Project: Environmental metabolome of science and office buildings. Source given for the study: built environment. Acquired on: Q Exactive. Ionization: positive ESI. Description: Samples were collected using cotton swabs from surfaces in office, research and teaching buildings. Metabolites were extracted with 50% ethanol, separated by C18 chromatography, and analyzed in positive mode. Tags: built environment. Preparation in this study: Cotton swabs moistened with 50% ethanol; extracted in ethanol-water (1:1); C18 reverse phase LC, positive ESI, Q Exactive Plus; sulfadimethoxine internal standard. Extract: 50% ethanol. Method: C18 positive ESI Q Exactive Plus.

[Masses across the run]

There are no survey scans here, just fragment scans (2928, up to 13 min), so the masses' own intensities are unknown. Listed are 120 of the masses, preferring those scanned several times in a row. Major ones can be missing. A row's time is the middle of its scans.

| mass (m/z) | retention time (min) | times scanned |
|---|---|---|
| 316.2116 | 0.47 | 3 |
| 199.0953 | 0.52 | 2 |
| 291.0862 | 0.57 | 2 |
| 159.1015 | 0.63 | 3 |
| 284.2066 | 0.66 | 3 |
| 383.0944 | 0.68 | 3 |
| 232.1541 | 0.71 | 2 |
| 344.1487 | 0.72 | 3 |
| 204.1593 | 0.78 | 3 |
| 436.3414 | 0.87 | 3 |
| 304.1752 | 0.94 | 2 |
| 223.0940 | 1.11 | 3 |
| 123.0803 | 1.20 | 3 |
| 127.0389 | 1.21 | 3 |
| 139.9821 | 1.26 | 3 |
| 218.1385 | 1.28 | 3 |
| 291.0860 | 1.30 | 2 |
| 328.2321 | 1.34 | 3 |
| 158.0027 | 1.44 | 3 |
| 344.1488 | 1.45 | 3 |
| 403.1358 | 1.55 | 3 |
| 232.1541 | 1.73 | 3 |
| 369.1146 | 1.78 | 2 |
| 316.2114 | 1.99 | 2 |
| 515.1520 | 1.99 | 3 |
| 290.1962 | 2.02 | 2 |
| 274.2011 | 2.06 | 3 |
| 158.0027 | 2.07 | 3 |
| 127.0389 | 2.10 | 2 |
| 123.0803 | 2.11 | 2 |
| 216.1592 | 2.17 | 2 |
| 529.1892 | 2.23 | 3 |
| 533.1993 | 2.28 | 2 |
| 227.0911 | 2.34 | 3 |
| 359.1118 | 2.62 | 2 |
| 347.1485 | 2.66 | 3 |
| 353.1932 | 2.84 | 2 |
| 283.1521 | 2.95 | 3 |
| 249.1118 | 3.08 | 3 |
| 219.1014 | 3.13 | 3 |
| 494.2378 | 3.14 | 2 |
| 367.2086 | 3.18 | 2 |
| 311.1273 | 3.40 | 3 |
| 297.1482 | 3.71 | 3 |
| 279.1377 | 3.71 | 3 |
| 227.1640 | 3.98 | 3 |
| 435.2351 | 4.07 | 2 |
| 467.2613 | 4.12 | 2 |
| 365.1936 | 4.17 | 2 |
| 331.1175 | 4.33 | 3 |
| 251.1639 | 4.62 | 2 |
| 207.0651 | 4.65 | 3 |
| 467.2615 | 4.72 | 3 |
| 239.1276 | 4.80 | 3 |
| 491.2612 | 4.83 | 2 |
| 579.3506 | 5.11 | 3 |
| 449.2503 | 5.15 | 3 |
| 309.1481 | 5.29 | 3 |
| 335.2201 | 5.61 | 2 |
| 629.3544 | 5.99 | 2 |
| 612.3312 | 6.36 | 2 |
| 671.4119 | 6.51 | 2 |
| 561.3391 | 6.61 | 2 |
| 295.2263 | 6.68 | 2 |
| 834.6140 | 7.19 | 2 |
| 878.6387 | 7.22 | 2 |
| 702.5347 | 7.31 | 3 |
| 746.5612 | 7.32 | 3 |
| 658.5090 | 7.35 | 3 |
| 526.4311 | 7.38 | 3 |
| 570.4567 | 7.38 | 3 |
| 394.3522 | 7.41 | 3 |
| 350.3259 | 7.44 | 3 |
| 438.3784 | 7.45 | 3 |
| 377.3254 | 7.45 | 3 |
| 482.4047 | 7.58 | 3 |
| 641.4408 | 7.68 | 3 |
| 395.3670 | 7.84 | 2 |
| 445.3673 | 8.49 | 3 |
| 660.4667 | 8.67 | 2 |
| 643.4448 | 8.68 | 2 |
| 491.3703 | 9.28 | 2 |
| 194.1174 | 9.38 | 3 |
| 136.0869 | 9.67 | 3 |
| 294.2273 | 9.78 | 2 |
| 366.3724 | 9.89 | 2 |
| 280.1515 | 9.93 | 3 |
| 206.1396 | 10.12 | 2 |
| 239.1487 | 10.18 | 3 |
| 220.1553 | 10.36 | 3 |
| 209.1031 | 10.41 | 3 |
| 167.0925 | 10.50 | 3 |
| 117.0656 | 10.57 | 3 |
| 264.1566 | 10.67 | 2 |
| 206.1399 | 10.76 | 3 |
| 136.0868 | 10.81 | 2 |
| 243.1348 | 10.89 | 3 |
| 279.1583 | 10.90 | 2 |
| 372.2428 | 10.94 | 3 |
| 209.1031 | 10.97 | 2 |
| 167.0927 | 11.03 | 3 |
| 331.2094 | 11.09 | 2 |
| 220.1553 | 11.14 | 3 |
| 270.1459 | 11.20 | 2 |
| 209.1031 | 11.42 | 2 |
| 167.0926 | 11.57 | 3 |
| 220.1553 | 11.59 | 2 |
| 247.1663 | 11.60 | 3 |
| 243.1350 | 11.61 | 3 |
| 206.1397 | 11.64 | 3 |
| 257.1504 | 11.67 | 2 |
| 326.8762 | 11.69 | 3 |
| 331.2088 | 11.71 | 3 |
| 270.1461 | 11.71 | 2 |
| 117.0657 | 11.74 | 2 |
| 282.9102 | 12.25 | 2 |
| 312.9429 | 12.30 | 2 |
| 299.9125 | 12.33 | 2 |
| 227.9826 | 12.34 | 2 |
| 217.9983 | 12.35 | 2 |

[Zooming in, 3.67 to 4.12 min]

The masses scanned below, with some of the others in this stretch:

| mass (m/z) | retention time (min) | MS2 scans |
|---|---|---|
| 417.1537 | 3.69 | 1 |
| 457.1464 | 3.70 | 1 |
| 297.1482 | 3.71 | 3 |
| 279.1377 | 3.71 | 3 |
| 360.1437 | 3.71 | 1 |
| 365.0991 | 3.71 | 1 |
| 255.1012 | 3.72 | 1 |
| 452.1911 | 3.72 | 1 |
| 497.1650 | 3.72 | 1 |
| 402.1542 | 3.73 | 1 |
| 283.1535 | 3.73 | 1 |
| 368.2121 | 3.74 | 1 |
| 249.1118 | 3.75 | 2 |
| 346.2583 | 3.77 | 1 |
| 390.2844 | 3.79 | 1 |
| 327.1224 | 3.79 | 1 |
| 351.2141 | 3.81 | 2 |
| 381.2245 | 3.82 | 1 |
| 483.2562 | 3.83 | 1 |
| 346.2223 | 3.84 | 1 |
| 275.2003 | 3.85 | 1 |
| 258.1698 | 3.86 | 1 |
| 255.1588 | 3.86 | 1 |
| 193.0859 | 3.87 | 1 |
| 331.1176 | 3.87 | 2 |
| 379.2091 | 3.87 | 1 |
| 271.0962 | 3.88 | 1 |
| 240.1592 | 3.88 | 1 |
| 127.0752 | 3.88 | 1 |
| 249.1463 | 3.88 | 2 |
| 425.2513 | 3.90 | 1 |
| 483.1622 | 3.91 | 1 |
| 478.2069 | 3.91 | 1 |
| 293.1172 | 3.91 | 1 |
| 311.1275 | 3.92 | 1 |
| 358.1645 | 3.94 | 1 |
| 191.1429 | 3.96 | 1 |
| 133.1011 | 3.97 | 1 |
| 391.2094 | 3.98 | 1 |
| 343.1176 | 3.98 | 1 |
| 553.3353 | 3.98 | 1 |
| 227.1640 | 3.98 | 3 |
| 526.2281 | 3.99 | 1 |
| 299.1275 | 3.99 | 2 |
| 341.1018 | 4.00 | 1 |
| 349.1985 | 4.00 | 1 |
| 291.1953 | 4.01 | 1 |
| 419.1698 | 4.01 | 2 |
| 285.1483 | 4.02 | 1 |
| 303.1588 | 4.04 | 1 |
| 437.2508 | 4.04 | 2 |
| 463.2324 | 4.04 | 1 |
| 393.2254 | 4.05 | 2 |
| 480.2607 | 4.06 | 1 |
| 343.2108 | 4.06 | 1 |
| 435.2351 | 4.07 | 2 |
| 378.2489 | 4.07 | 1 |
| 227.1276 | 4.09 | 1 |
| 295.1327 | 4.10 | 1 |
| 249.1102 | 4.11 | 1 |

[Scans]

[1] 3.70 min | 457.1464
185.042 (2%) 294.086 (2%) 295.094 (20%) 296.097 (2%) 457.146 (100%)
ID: C22H26NaO9+; most likely C22H26O9 as [M+Na]+. No structure assigned.

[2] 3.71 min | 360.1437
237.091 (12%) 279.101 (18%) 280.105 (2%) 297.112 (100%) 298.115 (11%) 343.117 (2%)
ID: Ion formula C19H22NO6+; adduct and structure open.

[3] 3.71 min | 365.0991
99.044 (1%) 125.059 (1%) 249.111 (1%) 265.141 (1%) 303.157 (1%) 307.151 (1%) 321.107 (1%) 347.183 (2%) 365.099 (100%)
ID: Ion formula C19H18NaO6+; adduct and structure open. This ion alone may not settle the call.

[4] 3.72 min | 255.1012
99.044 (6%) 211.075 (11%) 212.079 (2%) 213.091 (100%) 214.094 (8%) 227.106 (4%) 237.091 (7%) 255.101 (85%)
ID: Ion formula C16H15O3+; adduct and structure open.

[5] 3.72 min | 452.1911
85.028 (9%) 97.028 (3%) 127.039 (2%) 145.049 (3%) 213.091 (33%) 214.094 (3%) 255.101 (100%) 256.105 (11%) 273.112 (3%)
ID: Comes out with scan 1, and together they fit one molecule, C22H26O9, as [M+Na]+ there and [M+NH4]+ here. That would make the ion C22H30NO9+.

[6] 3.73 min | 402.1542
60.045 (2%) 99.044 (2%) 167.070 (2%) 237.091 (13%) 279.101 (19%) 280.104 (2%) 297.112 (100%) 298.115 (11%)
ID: Ion formula probably C21H24NO7+.

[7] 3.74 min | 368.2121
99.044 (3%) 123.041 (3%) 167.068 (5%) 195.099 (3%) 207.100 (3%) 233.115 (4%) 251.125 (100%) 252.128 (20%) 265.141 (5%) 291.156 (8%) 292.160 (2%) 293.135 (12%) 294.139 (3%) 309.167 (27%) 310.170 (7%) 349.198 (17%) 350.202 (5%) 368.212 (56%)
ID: C18H32NaO6+; most likely C18H32O6 as [M+Na]+. No structure assigned. The selected precursor is its M+1 isotope peak.

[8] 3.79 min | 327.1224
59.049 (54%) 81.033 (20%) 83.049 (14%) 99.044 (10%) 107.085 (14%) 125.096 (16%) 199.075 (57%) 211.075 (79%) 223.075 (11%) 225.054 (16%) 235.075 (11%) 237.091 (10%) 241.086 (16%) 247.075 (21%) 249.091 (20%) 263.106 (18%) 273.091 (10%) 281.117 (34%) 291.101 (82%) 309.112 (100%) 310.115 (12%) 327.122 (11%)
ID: Ion formula C19H19O5+; adduct and structure open.

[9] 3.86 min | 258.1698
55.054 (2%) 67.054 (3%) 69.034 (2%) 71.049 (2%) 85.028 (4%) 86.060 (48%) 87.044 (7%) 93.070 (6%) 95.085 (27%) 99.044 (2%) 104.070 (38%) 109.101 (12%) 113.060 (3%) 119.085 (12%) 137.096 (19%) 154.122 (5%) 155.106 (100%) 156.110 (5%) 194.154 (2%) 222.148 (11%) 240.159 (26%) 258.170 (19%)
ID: C13H24NO4+; most likely C13H23NO4 as [M+H]+. No structure assigned.

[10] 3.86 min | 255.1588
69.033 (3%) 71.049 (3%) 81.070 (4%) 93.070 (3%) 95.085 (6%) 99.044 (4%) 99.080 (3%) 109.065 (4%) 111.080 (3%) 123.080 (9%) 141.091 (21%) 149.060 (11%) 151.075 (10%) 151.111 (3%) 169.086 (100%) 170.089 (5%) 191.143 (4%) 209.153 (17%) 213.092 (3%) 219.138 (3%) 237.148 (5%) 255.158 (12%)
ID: Ion formula C14H23O4+; adduct and structure open.

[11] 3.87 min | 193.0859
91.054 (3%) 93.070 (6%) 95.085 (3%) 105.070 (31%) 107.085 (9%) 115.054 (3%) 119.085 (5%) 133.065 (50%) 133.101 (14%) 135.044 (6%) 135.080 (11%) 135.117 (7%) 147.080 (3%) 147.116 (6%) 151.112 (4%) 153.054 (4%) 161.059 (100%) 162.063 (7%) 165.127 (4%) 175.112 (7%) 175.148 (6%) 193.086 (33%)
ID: Ion formula C11H13O3+; adduct and structure open.

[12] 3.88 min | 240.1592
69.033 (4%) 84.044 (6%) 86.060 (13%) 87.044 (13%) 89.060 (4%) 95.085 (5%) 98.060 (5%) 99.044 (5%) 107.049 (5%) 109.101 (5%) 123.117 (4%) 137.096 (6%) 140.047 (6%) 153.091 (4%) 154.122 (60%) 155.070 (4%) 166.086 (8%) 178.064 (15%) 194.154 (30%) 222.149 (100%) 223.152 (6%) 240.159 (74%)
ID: Comes out with scan 9, and together they fit one molecule, C13H23NO4, as [M+H]+ there and [M+H-H2O]+ here. The ion is then C13H22NO3+.

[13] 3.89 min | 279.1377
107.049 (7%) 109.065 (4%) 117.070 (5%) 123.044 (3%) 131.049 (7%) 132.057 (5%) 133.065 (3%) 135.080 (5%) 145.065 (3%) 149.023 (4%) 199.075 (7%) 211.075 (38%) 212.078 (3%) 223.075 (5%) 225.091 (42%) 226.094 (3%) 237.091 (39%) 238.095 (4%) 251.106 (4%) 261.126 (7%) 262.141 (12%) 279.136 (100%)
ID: Ion formula C19H19O2+; adduct and structure open. Possibly formed in the source.

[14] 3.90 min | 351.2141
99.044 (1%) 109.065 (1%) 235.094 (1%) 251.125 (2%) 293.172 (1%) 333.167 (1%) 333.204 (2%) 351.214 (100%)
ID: C18H32NaO5+; most likely C18H32O5 as [M+Na]+. No structure assigned.

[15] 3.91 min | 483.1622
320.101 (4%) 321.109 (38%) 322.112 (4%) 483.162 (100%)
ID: Precursor loses C6H10O5 to 321.109. C24H28NaO9+; most likely C24H28O9 as [M+Na]+. No structure assigned.

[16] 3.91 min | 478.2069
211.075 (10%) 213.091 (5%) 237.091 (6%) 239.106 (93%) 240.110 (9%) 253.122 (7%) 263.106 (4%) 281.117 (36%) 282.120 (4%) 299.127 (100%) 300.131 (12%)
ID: Comes out with scan 15, and together they fit one molecule, C24H28O9, as [M+Na]+ there and [M+NH4]+ here. So this ion is probably C24H32NO9+.

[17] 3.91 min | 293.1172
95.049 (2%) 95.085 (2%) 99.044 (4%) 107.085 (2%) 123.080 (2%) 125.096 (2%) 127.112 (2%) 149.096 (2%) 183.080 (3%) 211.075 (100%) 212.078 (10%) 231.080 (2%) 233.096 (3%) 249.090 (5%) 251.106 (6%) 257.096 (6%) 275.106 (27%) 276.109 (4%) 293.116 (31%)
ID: Ion formula C19H17O3+; adduct and structure open.

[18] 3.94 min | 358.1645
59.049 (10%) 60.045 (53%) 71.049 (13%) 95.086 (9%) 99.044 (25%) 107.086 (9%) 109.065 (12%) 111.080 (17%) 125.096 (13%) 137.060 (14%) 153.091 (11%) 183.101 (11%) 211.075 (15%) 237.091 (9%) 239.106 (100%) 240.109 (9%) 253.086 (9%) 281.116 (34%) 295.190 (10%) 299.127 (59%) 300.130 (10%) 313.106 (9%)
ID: Ion formula C20H24NO5+; adduct and structure open.

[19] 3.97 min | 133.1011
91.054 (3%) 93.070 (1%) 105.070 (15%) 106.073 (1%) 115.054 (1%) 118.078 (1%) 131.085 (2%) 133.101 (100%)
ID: Ion formula C10H13+; adduct and structure open.

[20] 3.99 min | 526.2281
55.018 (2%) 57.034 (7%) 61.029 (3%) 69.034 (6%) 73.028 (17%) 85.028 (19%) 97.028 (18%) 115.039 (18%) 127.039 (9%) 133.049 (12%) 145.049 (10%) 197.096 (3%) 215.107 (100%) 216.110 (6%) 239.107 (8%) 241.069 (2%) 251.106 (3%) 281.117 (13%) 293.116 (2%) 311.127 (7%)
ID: C25H36NO11+; most likely C25H32O11 as [M+NH4]+. No structure assigned.

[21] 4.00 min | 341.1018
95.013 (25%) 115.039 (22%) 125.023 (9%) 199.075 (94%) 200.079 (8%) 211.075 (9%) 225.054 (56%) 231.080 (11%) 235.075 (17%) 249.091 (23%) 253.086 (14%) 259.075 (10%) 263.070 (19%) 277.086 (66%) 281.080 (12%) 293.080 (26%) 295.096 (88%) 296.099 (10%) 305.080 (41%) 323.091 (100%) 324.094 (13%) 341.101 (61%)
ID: Ion formula C19H17O6+; adduct and structure open.

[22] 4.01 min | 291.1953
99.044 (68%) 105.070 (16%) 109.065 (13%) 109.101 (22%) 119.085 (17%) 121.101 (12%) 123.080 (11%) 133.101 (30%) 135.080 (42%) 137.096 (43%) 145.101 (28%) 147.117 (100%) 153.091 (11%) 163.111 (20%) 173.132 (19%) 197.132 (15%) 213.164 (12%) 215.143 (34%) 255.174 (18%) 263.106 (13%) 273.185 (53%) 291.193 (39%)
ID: Ion formula C18H27O3+; adduct and structure open.

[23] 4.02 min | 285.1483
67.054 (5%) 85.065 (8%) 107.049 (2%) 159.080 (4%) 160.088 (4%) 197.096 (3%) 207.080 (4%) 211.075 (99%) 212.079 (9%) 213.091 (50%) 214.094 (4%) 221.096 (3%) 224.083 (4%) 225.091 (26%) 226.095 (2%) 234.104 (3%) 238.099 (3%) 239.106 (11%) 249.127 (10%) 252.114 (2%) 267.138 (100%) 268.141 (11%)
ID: Ion formula C18H21O3+; adduct and structure open.

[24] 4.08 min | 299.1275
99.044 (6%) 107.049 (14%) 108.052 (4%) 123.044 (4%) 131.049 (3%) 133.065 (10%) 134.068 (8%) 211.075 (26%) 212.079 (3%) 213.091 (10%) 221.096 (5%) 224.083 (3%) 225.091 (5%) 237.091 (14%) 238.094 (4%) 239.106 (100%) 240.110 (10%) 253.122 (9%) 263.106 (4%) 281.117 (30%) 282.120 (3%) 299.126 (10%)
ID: C18H19O4+; most likely C18H18O4 as [M+H]+. No structure assigned.
Candidates for C18H18O4 [M+H]+, with the chance of each: 0.38 O=C1CCc2ccc(O)c(c2)-c2cc(ccc2O)CCCO1 | 0.62 none of these

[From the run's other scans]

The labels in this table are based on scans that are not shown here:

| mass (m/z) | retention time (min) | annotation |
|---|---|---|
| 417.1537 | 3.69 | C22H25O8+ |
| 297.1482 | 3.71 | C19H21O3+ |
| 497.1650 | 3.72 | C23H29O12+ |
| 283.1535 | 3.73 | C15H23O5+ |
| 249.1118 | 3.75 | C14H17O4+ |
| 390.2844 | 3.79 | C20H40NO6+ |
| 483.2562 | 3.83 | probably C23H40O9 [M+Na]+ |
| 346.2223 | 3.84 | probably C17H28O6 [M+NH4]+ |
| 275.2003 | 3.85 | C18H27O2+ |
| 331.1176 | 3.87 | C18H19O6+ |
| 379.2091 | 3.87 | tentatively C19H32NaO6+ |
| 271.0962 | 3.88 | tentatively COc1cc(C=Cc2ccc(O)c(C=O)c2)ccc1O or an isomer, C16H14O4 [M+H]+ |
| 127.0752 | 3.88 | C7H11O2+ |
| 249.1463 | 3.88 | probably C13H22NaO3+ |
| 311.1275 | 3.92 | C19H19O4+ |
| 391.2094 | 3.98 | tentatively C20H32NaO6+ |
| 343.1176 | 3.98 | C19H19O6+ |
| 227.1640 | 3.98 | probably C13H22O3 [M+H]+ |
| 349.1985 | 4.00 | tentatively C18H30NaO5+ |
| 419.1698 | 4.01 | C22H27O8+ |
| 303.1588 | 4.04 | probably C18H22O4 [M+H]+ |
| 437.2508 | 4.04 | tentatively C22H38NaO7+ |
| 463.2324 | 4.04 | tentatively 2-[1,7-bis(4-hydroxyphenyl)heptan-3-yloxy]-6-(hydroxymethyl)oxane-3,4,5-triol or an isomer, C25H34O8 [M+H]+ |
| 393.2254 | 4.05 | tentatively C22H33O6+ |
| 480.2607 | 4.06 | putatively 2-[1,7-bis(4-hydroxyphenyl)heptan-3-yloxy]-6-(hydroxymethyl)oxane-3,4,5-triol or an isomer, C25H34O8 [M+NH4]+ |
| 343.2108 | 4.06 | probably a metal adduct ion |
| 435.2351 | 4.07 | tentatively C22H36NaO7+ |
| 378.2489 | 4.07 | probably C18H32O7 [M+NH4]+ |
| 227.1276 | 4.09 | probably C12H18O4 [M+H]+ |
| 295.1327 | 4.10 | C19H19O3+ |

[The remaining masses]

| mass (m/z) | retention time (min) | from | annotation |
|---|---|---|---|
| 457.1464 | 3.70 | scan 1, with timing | probably [M+Na]+ of the molecule that gives 452.1911 (C22H26O9) |
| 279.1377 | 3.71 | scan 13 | C19H19O2+ |
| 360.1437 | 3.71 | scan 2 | C19H22NO6+ |
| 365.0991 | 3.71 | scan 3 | probably C19H18NaO6+ |
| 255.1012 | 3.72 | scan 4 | C16H15O3+ |
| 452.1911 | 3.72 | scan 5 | probably C22H26O9 [M+NH4]+ |
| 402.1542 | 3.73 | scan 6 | tentatively C21H24NO7+ |
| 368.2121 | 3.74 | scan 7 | perhaps an isotope peak of C18H32NaO6+ |
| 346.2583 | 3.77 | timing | probably [M+NH4]+ of the molecule that gives 351.2141 (C18H32O5) |
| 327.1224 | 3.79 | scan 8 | C19H19O5+ |
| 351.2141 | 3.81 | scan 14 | probably C18H32O5 [M+Na]+ |
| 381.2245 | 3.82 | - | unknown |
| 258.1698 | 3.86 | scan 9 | probably C13H23NO4 [M+H]+ |
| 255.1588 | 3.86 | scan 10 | C14H23O4+ |
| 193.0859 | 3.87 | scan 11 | C11H13O3+ |
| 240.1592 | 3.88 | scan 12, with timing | probably [M+H-H2O]+ of the molecule that gives 258.1698 (C13H23NO4) |
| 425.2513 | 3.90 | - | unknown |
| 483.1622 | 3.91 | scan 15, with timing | probably [M+Na]+ of the molecule that gives 478.2069 (C24H28O9) |
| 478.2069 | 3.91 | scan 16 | probably C24H28O9 [M+NH4]+ |
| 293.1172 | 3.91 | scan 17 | C19H17O3+ |
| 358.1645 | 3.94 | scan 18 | C20H24NO5+ |
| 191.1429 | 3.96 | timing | probably [M+H-2H2O]+ of the molecule that gives 227.1640 (C13H22O3) |
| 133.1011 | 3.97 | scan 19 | C10H13+ |
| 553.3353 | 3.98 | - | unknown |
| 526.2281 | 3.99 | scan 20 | probably C25H32O11 [M+NH4]+ |
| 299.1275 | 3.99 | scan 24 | probably C18H18O4 [M+H]+ |
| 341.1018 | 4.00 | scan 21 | C19H17O6+ |
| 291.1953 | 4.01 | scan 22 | C18H27O3+ |
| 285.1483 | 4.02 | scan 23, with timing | probably [M+H-H2O]+ of the molecule that gives 303.1588 (C18H22O4) |
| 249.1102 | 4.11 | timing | probably [M+Na]+ of the molecule that gives 227.1276 (C12H18O4) |

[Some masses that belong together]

- At 3.72 min, 2 masses probably come from one molecule, C22H26O9: 452.1911 [M+NH4]+ and 457.1464 [M+Na]+.
- At 3.81 min, 2 masses probably come from one molecule, C18H32O5: 351.2141 [M+Na]+ and 346.2583 [M+NH4]+.
- At 3.86 min, 2 masses probably come from one molecule, C13H23NO4: 258.1698 [M+H]+ and 240.1592 [M+H-H2O]+.
- At 3.91 min, 2 masses probably come from one molecule, C24H28O9: 478.2069 [M+NH4]+ and 483.1622 [M+Na]+.
- At 3.98 min, 2 masses probably come from one molecule, C13H22O3: 227.1640 [M+H]+ and 191.1429 [M+H-2H2O]+.
- At 4.04 min, 2 masses probably come from one molecule, C18H22O4: 303.1588 [M+H]+ and 285.1483 [M+H-H2O]+.
- At 4.09 min, 2 masses probably come from one molecule, C12H18O4: 227.1276 [M+H]+ and 249.1102 [M+Na]+.